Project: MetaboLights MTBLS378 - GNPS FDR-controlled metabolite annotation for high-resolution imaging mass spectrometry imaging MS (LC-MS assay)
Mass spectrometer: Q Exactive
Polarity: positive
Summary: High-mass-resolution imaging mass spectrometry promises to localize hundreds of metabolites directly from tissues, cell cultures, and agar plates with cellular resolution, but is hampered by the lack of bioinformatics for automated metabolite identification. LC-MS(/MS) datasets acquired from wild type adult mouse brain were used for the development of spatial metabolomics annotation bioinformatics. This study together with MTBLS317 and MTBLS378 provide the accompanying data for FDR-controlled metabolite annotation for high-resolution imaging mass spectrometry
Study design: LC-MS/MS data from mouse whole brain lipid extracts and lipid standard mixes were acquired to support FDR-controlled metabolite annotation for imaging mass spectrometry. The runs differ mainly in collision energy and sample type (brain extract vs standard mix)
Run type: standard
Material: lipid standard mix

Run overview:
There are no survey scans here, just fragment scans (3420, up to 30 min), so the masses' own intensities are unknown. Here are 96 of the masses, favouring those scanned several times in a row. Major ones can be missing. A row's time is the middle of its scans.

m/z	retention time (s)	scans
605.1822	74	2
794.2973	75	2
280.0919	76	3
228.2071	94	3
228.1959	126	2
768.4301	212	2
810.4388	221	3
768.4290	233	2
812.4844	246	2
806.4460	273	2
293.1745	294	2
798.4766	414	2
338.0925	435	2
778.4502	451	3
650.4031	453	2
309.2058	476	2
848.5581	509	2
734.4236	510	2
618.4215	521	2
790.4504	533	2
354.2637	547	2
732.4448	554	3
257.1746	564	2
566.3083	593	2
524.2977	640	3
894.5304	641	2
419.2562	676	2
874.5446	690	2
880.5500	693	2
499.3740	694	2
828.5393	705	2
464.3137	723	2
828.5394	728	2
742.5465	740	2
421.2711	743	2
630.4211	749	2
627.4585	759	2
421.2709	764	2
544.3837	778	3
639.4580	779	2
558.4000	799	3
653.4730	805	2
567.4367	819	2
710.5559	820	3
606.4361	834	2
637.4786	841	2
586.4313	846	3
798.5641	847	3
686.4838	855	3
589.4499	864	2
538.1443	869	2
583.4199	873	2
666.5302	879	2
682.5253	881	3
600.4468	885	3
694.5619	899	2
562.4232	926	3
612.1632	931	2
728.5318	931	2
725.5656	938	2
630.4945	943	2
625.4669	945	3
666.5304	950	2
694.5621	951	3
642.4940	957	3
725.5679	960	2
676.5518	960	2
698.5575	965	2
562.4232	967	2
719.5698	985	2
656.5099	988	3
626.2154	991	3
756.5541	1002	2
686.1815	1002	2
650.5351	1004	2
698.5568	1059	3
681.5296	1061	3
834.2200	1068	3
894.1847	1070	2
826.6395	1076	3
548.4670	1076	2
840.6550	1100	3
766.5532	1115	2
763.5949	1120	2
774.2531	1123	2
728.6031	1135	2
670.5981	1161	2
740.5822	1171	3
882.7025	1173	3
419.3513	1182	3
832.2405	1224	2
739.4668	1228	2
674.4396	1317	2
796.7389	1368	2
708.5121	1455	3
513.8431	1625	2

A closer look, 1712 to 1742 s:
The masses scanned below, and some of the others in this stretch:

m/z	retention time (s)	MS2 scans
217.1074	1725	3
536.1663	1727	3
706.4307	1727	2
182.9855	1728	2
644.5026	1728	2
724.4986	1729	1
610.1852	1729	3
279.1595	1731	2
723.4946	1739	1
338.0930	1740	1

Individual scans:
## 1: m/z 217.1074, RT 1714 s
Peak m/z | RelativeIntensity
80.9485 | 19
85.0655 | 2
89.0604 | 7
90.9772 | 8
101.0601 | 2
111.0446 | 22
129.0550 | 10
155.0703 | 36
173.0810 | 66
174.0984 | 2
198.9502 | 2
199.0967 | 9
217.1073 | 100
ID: Ion C10H17O5+, likely [M+H]+ of C10H16O5; structure open. Confidence 0.78.
Peaks: 217.1073 C10H17O5+ (precursor) | 199.0967 C10H15O4+ loss of H2O | 173.0810 C8H13O4+ loss of C2H4O | 155.0703 C8H11O3+ loss of C2H6O2 | 129.0550 C6H9O3+ loss of C4H8O2 | 111.0446 C6H7O2+ | 89.0604 C4H9O2+
Structure candidates, most likely first: 29% Lactone G (AA-DEG), O=C1CCCCC(=O)OCCOCCO1 as [M+H]+ | 5% bis(2-hydroxyethyl) hexanedioate, O=C(CCCCC(=O)OCCO)OCCO as [M+H-H2O]+ | 66% other

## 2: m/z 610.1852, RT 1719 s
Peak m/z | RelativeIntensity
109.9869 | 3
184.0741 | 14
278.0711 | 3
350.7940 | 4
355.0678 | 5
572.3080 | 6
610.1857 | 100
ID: Likely siloxane background ion. This scan alone may not settle the call. Confidence 0.93.

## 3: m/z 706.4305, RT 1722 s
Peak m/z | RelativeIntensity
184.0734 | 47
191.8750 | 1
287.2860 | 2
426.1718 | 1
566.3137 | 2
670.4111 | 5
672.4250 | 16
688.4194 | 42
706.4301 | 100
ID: Ion formula probably C35H65NO11P+.
Peaks: 706.4301 C35H65NO11P+ (precursor) | 688.4194 C35H63NO10P+ loss of H2O | 670.4111 C35H61NO9P+ loss of 2 H2O

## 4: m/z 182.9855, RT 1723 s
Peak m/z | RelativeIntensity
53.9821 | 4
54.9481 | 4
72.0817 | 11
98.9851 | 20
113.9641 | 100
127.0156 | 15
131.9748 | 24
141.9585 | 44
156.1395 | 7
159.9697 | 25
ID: Likely inorganic or metal-containing ion. Confidence 0.80.

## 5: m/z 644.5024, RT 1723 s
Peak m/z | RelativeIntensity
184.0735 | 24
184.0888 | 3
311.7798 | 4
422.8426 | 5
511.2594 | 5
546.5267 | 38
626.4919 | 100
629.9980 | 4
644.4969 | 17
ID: Probably CerP 36:2;O2, C36H70NO6P, as [M+H]+. This scan alone may not settle the call. Confidence 0.71.
Peaks: 644.4969 C36H71NO6P+ (precursor) | 626.4919 C36H69NO5P+ loss of H2O | 546.5267 C36H68NO2+ loss of H3PO4

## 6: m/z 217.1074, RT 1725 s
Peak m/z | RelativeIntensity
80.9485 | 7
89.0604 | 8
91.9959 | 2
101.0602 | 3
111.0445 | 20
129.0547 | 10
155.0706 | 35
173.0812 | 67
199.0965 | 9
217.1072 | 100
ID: Tentatively Lactone G (AA-DEG), O=C1CCCCC(=O)OCCOCCO1 (C10H16O5, [M+H]+). This scan alone may not settle the call. Confidence 0.50.
Peaks: 217.1072 C10H17O5+ (precursor) | 199.0965 C10H15O4+ loss of H2O | 173.0812 C8H13O4+ loss of C2H4O | 155.0706 C8H11O3+ loss of C2H6O2 | 129.0547 C6H9O3+ loss of C4H8O2 | 111.0445 C6H7O2+ | 101.0602 C5H9O2+ | 89.0604 C4H9O2+
Structure candidates for C10H16O5 [M+H]+, most likely first: 50% Lactone G (AA-DEG), O=C1CCCCC(=O)OCCOCCO1 | 50% other

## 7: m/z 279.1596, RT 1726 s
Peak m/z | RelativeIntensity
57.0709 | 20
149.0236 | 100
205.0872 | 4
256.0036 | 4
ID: Ion C16H23O4+, likely [M+H]+ of C16H22O4; structure open. Confidence 1.00.
Peaks: 149.0236 C8H5O3+ | 57.0709 C4H9+

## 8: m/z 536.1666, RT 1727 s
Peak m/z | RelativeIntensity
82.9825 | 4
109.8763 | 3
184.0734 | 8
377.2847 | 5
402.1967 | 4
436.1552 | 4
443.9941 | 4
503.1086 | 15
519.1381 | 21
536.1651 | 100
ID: Likely siloxane background ion. This scan alone may not settle the call. Confidence 0.92.

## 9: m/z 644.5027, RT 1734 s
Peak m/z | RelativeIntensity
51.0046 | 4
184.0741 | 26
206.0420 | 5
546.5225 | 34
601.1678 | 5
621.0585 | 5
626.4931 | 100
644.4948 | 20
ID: A weak lead: CerP 36:2;O2, C36H70NO6P, [M+H]+. This scan alone may not settle the call. Confidence 0.64.
Peaks: 644.4948 C36H71NO6P+ (precursor) | 626.4931 C36H69NO5P+ loss of H2O

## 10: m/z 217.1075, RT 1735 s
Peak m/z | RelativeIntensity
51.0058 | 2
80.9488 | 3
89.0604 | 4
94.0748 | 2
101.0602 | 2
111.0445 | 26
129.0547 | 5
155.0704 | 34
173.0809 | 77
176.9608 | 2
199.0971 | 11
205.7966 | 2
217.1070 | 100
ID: Ion formula probably C10H17O5+. This scan alone may not settle the call. Confidence 0.78.
Peaks: 217.1070 C10H17O5+ (precursor) | 199.0971 C10H15O4+ loss of H2O | 173.0809 C8H13O4+ loss of C2H4O | 155.0704 C8H11O3+ loss of C2H6O2 | 129.0547 C6H9O3+ loss of C4H8O2 | 111.0445 C6H7O2+ | 89.0604 C4H9O2+
Structure candidates for C10H16O5 [M+H]+, most likely first: 45% Lactone G (AA-DEG), O=C1CCCCC(=O)OCCOCCO1 | 55% other

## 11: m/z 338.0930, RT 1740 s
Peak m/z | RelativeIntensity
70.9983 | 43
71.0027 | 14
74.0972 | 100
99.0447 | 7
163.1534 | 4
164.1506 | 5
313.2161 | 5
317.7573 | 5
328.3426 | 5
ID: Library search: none. No confident formula. Fragments with one fitting formula: 99.0447 C5H7O2+, 74.0972 C4H12N+.

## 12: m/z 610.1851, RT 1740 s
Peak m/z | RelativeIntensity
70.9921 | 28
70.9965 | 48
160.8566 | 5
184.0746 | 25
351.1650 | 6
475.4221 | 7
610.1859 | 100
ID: Likely siloxane background ion. This scan alone may not settle the call. Confidence 0.93.

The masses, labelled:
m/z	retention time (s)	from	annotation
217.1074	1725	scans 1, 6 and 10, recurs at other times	tentatively Lactone G (AA-DEG), C10H16O5 [M+H]+, usually a lab contaminant (perhaps background, or a peak's tail)
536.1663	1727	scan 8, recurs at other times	probably a siloxane background ion (perhaps background, or a peak's tail)
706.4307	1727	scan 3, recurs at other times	tentatively C35H65NO11P+ (perhaps background, or a peak's tail)
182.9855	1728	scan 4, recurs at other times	probably an inorganic or metal-containing ion (perhaps background, or a peak's tail)
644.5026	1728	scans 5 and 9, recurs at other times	likely CerP 36:2;O2, C36H70NO6P [M+H]+ (perhaps background, or a peak's tail)
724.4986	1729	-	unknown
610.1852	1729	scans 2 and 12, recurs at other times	probably a siloxane background ion (perhaps background, or a peak's tail)
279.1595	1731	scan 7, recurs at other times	probably C16H22O4 [M+H]+ (perhaps background, or a peak's tail)
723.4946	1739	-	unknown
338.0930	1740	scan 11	unknown